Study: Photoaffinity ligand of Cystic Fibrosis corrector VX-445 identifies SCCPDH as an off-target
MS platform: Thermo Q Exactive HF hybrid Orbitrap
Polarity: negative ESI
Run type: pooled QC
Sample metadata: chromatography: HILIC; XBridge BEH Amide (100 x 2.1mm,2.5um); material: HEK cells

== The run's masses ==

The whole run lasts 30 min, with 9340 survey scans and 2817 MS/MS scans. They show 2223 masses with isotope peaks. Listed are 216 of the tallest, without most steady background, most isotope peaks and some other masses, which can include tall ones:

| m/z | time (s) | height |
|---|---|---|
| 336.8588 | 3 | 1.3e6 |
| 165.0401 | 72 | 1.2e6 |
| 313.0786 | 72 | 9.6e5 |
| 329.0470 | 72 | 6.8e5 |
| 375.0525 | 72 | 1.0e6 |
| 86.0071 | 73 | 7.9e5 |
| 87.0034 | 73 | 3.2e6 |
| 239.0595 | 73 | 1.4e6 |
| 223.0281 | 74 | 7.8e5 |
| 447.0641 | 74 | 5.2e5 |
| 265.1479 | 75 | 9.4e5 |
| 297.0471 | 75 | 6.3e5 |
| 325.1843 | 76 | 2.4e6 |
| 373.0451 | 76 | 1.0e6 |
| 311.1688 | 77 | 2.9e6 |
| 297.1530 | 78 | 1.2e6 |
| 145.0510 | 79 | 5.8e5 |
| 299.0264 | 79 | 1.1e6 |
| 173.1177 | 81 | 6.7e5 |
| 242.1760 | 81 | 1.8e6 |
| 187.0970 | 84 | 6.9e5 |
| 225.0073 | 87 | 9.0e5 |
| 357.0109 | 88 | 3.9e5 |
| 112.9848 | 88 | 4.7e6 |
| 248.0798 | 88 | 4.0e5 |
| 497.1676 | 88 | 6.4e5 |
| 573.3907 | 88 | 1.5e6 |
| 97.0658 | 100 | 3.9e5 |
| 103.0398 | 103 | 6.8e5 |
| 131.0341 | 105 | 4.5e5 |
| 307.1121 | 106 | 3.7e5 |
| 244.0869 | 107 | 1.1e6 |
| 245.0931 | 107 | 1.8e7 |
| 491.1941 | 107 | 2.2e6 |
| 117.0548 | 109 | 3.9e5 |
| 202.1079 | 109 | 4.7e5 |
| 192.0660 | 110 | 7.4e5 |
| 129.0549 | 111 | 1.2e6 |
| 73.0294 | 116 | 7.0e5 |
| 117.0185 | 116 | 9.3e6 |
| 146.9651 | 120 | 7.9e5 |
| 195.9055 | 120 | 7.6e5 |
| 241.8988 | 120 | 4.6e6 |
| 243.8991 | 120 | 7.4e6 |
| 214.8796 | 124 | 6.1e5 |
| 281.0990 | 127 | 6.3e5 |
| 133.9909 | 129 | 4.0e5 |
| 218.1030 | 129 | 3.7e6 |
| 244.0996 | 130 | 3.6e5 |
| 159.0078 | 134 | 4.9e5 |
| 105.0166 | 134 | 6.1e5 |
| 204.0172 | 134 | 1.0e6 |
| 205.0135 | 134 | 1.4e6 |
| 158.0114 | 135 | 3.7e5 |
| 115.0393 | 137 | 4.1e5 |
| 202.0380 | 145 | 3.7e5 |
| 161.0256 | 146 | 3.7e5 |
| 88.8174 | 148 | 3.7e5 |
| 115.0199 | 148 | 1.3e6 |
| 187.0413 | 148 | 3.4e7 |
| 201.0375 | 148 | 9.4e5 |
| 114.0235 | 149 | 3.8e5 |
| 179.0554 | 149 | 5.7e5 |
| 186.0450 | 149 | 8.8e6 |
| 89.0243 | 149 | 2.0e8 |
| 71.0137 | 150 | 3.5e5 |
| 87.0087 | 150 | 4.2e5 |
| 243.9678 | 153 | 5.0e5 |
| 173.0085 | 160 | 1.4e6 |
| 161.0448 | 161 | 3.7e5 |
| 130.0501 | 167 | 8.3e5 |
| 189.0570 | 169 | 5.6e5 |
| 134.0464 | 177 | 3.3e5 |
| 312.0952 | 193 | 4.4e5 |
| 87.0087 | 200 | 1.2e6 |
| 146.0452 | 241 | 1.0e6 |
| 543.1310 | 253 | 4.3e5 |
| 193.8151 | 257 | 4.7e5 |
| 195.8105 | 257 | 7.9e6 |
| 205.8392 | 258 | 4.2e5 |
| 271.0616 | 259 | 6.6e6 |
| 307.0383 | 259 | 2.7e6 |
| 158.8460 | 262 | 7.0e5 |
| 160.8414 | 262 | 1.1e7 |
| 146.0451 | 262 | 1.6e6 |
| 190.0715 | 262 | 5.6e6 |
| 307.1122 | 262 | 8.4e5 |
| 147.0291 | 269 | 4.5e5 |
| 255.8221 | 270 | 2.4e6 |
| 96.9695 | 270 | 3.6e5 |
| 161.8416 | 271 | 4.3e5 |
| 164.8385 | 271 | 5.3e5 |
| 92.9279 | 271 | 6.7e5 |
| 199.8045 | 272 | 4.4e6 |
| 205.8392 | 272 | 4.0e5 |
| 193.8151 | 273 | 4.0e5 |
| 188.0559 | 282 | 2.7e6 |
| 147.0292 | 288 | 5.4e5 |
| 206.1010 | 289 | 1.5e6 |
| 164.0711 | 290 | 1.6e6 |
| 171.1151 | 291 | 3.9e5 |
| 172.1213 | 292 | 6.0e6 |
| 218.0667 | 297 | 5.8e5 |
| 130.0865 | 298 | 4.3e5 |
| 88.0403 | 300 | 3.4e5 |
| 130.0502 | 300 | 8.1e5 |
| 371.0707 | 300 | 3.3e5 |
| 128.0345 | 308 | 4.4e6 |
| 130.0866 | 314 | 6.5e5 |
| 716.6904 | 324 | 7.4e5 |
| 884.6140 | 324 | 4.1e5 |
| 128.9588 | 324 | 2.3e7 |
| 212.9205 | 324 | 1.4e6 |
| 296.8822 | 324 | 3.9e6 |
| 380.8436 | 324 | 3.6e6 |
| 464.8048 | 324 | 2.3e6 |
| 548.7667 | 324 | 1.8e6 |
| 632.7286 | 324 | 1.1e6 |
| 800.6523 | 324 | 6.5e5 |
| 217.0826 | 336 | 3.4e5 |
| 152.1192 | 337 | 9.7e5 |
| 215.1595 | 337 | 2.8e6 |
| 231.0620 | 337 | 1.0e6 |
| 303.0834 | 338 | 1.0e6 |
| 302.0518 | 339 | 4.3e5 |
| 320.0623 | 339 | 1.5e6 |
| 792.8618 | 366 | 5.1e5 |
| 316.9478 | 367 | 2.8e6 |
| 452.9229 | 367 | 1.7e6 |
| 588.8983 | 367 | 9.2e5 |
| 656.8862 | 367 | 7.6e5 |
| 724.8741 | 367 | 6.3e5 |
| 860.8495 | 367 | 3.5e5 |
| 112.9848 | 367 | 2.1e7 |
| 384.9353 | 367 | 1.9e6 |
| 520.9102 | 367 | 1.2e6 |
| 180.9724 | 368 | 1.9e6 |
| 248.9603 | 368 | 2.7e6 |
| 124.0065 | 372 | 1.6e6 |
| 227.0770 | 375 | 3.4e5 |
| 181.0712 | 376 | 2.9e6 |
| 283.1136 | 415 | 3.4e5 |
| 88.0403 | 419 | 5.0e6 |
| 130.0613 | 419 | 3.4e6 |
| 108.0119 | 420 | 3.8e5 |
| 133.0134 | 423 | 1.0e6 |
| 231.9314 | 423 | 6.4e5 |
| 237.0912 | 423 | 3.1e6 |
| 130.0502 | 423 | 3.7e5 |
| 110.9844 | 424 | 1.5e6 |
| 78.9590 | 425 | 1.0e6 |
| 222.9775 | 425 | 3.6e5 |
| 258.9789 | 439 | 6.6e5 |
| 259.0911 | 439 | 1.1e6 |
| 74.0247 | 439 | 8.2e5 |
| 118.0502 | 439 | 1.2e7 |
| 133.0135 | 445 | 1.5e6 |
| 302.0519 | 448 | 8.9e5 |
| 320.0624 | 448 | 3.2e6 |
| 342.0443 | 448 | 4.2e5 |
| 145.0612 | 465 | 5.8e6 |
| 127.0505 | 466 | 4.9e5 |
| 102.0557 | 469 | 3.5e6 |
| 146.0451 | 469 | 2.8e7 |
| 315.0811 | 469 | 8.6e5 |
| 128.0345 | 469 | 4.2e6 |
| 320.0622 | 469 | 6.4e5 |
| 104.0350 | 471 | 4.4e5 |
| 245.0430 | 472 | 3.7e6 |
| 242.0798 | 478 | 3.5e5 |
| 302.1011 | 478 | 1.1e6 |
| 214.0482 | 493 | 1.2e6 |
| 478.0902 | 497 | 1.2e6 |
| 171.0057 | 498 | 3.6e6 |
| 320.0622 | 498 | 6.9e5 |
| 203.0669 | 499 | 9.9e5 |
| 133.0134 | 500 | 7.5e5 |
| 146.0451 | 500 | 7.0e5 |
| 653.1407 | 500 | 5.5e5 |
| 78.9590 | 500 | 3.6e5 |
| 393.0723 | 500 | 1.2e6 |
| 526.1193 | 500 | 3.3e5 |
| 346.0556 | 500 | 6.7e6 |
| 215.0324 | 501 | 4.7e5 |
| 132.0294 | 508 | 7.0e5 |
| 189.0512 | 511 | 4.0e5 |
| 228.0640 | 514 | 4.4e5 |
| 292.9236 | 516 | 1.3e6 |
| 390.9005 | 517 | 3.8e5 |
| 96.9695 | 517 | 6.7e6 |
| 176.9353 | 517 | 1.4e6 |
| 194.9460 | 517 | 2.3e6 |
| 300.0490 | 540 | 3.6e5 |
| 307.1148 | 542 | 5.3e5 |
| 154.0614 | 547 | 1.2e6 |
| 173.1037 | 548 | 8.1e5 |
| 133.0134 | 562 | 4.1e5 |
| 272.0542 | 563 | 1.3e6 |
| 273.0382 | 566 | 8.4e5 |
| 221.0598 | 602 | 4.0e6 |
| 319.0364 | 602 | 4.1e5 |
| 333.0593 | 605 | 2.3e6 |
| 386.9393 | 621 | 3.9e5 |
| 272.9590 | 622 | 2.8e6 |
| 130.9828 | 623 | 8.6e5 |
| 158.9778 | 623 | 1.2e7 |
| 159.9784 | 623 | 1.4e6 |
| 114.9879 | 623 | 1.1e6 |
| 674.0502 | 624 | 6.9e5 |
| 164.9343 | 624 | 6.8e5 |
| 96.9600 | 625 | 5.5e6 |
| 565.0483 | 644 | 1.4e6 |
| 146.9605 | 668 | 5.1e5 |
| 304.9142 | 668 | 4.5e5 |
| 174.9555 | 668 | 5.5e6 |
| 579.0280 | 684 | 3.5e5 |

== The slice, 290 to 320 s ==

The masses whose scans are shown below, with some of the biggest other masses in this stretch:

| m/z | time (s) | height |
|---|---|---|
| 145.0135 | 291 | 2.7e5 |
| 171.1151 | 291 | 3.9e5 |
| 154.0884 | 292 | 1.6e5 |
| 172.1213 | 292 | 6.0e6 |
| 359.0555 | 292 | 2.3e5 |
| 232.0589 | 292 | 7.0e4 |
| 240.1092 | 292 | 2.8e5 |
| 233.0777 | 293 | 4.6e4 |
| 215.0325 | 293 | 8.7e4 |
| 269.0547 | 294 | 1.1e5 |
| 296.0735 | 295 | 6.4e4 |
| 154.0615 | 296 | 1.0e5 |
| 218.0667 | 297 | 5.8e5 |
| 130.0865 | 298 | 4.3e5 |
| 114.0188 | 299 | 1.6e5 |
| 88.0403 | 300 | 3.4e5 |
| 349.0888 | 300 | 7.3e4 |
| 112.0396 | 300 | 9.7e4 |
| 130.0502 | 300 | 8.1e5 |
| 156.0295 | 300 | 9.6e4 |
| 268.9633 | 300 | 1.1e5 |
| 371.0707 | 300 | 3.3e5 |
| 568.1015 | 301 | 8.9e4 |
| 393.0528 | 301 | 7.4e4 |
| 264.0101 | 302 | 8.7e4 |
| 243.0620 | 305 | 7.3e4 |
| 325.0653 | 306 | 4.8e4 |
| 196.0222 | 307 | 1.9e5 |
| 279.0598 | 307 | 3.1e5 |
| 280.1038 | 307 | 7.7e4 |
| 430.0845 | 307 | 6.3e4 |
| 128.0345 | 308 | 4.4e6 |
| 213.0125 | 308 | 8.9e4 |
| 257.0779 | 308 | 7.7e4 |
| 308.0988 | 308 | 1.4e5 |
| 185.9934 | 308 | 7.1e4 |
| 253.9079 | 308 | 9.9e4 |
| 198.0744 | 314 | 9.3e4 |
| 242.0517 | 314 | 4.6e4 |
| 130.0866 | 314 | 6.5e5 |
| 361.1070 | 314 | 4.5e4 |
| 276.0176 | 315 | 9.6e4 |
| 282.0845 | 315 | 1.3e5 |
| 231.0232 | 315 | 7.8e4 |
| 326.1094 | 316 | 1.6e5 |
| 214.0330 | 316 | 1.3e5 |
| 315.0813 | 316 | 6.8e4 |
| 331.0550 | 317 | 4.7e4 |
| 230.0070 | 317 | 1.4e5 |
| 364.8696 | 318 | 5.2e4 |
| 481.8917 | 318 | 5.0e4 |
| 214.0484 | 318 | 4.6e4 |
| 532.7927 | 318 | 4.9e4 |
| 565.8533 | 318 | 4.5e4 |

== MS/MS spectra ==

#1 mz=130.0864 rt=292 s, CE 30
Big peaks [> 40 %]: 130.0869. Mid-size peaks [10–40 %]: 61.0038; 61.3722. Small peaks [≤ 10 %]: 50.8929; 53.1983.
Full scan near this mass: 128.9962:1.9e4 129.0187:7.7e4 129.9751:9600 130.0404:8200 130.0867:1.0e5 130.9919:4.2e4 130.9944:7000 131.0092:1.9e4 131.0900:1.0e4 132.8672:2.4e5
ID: Composition C6H12NO2-; not identified further. A better scan would help confirm this.

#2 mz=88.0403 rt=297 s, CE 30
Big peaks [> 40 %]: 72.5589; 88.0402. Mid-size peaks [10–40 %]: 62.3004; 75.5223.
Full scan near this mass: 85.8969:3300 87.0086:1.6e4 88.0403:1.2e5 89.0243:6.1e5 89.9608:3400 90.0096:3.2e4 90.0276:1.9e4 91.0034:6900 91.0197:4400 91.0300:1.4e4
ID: Tentative composition C3H6NO2-. Possibly formed in the source. Much of the strong signal is not assigned to this ion.

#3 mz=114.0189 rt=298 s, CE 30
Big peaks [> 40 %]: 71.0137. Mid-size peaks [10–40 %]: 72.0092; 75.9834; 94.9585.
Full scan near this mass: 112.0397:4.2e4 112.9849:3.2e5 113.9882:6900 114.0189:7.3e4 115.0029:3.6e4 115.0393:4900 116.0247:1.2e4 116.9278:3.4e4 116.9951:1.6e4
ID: Neutral losses: C2H2O to 72.0092, HNCO to 71.0137. Likely formula C4H5NO3 ([M-H]-, ion C4H4NO3-).
Candidates for C4H5NO3 [M-H]-, with the chance of each:
  0.29 N-Hydroxysuccinimide, O=C1CCC(=O)N1O
  0.09 4-oxoazetidine-2-carboxylic acid, O=C1CC(C(=O)O)N1
  0.62 none of these

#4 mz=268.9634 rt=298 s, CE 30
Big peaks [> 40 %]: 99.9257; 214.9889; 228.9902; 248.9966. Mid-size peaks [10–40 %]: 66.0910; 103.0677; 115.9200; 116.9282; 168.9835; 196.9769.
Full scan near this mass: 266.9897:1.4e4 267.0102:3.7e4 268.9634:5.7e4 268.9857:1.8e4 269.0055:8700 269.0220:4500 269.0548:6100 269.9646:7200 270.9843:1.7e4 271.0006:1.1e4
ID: Likely inorganic or metal-containing ion. A better scan would help confirm this.

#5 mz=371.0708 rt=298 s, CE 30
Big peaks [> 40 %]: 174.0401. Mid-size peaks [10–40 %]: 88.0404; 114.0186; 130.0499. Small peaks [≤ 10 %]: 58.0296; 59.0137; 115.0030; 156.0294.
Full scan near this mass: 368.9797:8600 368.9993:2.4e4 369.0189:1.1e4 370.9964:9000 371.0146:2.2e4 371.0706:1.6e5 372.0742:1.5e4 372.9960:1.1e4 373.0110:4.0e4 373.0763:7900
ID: Tentative formulas, best first: C14H15N2O10-, score 0.36. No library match.

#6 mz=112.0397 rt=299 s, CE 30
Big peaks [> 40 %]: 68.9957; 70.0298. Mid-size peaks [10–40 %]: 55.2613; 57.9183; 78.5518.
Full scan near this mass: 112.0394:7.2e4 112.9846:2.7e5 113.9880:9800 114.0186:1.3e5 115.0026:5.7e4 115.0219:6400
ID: Neutral losses: C2H2O to 70.0298. Tentative composition C5H6NO2-. Another ion of the same compound would help confirm this. Much of the strong signal is not assigned to this ion.

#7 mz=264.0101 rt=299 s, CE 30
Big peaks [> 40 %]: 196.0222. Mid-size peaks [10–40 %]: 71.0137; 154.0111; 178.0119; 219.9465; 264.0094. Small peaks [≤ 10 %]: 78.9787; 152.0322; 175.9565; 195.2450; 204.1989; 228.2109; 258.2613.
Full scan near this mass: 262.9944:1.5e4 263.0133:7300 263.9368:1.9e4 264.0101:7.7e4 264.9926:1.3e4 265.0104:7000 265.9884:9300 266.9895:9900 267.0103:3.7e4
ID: Tentative formulas, best first: C7H10N3O4S2-, score 0.18. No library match.

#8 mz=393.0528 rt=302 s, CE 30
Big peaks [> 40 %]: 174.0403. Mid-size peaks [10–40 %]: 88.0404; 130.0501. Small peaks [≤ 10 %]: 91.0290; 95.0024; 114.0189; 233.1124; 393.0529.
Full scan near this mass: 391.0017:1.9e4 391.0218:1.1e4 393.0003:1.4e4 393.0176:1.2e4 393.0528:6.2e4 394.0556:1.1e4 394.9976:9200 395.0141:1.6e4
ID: No formula scored well. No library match.

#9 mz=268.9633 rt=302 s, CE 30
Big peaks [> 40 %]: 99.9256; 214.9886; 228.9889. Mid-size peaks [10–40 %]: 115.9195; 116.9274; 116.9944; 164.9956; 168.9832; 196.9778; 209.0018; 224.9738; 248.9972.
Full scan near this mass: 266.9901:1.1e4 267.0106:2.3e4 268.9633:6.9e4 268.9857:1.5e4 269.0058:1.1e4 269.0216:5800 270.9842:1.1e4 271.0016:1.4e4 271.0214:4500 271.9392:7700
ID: Likely inorganic or metal-containing ion. A better scan would help confirm this.

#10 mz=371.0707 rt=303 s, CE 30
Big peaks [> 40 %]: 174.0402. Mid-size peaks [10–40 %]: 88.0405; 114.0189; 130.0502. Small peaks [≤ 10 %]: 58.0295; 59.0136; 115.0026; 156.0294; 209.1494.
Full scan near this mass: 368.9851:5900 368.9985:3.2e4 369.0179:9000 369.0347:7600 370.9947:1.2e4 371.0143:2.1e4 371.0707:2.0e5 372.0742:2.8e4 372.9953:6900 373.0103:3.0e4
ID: Tentative formulas, best first: C18H15N2O5S-, score 0.27; C14H15N2O10-, score 0.18. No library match.

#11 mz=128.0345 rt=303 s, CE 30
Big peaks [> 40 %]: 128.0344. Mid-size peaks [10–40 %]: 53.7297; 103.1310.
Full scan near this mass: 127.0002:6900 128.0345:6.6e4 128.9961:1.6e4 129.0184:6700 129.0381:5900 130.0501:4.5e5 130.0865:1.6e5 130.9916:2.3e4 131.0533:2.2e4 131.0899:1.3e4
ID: Composition C5H6NO3-; not identified further. A better scan would help confirm this.

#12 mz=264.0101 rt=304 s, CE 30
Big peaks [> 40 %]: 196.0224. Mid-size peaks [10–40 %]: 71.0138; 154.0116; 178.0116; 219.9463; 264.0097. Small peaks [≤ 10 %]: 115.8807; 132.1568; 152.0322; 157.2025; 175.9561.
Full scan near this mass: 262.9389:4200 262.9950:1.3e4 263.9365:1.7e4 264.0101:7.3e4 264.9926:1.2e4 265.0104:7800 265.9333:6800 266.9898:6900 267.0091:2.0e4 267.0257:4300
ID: Tentative formulas, best first: C7H10N3O4S2-, score 0.14. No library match.

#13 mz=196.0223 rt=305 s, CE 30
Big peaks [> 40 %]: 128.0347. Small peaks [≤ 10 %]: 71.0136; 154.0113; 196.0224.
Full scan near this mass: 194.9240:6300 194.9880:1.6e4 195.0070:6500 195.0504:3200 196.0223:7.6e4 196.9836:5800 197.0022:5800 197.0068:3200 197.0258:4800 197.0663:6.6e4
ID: Tentative composition C6H7NNaO5-. Another ion of the same compound would help confirm this.

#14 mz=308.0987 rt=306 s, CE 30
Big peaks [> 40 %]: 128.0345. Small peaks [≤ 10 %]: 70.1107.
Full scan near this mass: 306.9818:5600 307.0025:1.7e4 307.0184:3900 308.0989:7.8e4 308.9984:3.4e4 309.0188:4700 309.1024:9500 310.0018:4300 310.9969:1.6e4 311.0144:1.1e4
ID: Neutral losses: C6H12O6 to 128.0345. Tentative composition C11H18NO9-. A better scan would help confirm this.
Candidates for C11H19NO9 [M-H]-, with the chance of each:
  0.26 NC(CCC(=O)OC1OC(CO)C(O)C(O)C1O)C(=O)O
  0.74 none of these

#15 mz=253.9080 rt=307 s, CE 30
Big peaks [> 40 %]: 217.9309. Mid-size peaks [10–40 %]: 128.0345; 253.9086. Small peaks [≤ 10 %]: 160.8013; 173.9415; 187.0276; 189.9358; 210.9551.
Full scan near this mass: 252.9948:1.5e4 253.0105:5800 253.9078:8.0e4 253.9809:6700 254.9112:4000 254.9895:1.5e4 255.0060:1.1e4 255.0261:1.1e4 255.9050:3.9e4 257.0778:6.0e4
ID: Likely inorganic or metal-containing ion.

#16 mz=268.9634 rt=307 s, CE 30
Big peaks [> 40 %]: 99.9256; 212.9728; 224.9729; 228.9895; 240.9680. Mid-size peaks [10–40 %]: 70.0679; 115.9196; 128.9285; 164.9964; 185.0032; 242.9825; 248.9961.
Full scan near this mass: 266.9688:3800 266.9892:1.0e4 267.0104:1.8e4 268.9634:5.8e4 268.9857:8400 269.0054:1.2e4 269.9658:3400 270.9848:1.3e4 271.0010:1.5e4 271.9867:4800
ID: Likely inorganic or metal-containing ion.

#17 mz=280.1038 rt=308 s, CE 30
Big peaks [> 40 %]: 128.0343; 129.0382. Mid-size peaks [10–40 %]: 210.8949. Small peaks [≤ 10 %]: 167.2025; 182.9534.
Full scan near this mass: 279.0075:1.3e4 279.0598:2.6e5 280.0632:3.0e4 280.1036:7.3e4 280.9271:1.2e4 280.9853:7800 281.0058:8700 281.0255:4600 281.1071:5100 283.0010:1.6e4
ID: Tentative formulas, best first: C14H18NO3S-, score 0.22. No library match.

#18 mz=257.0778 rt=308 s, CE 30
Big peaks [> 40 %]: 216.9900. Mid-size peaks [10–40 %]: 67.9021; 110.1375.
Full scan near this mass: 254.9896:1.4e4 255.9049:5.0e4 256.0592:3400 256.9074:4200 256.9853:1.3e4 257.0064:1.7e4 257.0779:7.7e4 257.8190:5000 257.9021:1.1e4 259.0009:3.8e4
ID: Composition C10H13N2O6-; not identified further. Another ion of the same compound would help confirm this. Much of the strong signal is not assigned to this ion.

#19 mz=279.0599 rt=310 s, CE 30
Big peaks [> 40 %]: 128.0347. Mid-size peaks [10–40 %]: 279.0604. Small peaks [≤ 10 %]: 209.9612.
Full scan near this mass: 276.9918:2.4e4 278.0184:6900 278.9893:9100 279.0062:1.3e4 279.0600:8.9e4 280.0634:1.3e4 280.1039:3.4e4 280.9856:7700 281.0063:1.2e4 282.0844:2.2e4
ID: Tentative formulas, best first: C12H11N2O6-, score 0.14. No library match.

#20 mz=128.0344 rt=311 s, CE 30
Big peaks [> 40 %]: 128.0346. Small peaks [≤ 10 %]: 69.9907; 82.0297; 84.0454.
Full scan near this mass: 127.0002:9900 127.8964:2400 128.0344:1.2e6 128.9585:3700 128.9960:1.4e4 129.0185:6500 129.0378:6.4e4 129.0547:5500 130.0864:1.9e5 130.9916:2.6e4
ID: Neutral losses: CO2 to 84.0454, CH2O2 to 82.0297. Tentative composition C5H6NO3-.

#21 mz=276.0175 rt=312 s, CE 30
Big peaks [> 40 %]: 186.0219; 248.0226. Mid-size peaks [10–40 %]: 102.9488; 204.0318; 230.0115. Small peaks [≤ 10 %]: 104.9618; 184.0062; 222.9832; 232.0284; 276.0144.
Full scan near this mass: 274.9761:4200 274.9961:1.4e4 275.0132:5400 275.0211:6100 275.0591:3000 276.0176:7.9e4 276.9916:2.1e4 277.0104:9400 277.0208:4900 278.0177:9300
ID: Neutral losses: CO to 248.0226, CH2O2 to 230.0115. Tentative composition C9H10NO7S-.

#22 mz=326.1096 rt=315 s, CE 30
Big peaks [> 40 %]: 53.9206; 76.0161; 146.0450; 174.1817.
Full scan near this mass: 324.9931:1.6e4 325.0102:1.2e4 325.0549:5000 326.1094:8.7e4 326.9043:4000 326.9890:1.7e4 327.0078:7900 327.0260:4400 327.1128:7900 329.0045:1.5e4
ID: Neutral losses: C6H12O6 to 146.0450. Tentative composition C11H20NO10-. Another ion of the same compound would help confirm this.

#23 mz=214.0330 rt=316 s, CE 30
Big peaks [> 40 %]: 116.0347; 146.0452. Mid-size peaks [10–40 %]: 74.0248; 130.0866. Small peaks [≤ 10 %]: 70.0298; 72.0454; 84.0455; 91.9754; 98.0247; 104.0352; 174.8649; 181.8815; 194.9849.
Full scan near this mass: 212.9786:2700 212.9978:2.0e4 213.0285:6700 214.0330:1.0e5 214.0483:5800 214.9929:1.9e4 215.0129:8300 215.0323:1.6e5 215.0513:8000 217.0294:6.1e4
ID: No formula scored well. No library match.

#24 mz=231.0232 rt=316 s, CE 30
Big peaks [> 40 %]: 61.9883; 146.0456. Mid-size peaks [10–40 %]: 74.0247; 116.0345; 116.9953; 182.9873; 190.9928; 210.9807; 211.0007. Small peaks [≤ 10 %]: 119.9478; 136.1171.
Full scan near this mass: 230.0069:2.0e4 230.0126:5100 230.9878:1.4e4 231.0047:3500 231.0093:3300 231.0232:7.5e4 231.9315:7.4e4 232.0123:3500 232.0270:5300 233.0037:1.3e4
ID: No formula scored well. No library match.

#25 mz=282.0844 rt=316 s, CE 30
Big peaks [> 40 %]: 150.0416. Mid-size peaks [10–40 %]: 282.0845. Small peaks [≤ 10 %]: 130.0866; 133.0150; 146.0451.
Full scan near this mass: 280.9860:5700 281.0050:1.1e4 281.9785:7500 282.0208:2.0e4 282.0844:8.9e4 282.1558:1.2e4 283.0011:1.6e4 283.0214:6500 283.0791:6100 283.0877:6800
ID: Neutral losses: C5H8O4 to 150.0416. Likely Guanosine, Nc1nc2c(ncn2C2OC(CO)C(O)C2O)c(=O)[nH]1 or a close isomer (C10H13N5O5, [M-H]-).
Candidates for C10H13N5O5 [M-H]-, with the chance of each:
  0.32 Guanosine, Nc1nc2c(ncn2C2OC(CO)C(O)C2O)c(=O)[nH]1
  0.05 Nc1nc2c(ncn2C2(O)COC(CO)C2O)c(=O)[nH]1
  0.63 none of these

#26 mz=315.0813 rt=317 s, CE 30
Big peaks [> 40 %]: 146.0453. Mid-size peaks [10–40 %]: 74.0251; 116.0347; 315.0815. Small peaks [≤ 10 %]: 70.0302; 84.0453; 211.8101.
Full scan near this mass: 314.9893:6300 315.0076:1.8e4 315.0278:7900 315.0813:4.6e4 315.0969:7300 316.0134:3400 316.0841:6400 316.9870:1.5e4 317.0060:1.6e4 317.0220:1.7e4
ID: Tentative formulas, best first: C12H15N2O8-, score 0.37. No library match.

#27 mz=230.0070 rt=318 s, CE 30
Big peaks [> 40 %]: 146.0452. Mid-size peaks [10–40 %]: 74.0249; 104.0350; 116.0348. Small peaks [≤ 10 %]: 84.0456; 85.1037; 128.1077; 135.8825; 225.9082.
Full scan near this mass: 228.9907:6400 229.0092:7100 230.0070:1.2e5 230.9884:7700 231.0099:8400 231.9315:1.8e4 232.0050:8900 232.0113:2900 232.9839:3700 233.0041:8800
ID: No formula scored well. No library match.

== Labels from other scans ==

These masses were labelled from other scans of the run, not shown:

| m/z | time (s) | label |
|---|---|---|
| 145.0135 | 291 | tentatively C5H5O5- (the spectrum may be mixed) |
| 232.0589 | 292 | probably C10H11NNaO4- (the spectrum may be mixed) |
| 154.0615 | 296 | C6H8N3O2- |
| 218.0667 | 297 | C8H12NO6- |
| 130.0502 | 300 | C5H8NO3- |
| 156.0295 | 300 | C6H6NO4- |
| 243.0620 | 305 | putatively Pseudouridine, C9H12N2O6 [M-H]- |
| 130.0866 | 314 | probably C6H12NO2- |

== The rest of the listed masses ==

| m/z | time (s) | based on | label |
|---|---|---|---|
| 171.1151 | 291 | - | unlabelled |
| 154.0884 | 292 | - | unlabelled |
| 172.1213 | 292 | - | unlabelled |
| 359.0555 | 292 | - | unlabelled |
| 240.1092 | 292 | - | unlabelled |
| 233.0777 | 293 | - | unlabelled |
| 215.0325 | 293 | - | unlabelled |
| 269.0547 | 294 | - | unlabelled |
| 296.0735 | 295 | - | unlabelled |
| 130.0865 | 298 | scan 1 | probably C6H12NO2- |
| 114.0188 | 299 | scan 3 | probably C4H5NO3 [M-H]- |
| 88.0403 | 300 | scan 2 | tentatively C3H6NO2- (the spectrum may be mixed) |
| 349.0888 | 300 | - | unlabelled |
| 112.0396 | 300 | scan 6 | tentatively C5H6NO2- (the spectrum may be mixed) |
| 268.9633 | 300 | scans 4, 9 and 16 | probably an inorganic or metal-containing ion |
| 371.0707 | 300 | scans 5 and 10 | unlabelled |
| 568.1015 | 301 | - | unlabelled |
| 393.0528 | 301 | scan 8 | unlabelled |
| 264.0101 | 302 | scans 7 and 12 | unlabelled |
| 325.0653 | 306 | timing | probably [M-H+CH3COONa]- of the molecule that gives 243.0620 (putatively Pseudouridine) |
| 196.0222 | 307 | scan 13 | tentatively C6H7NNaO5- |
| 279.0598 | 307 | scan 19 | unlabelled |
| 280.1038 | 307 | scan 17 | unlabelled |
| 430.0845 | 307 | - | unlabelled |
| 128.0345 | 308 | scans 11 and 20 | probably C5H6NO3- |
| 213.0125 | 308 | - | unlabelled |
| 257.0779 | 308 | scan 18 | probably C10H13N2O6- (the spectrum may be mixed) |
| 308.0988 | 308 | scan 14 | tentatively C11H18NO9- |
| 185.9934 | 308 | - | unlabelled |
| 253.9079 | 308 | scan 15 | probably an inorganic or metal-containing ion |
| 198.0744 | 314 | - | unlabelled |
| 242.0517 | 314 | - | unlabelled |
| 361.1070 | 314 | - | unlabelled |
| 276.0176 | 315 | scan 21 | tentatively C9H10NO7S- |
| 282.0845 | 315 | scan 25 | likely Guanosine or an isomer, C10H13N5O5 [M-H]- |
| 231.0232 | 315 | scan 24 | unlabelled |
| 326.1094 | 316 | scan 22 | tentatively C11H20NO10- |
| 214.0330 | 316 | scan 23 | unlabelled |
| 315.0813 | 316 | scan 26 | unlabelled |
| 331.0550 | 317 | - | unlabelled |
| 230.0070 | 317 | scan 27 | unlabelled |
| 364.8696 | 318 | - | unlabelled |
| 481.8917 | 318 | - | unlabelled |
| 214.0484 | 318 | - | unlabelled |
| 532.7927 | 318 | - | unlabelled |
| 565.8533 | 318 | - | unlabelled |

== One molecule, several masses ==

- At 305 s, 2 masses probably come from one molecule, putatively Pseudouridine (C9H12N2O6): 243.0620 [M-H]- and 325.0653 [M-H+CH3COONa]-.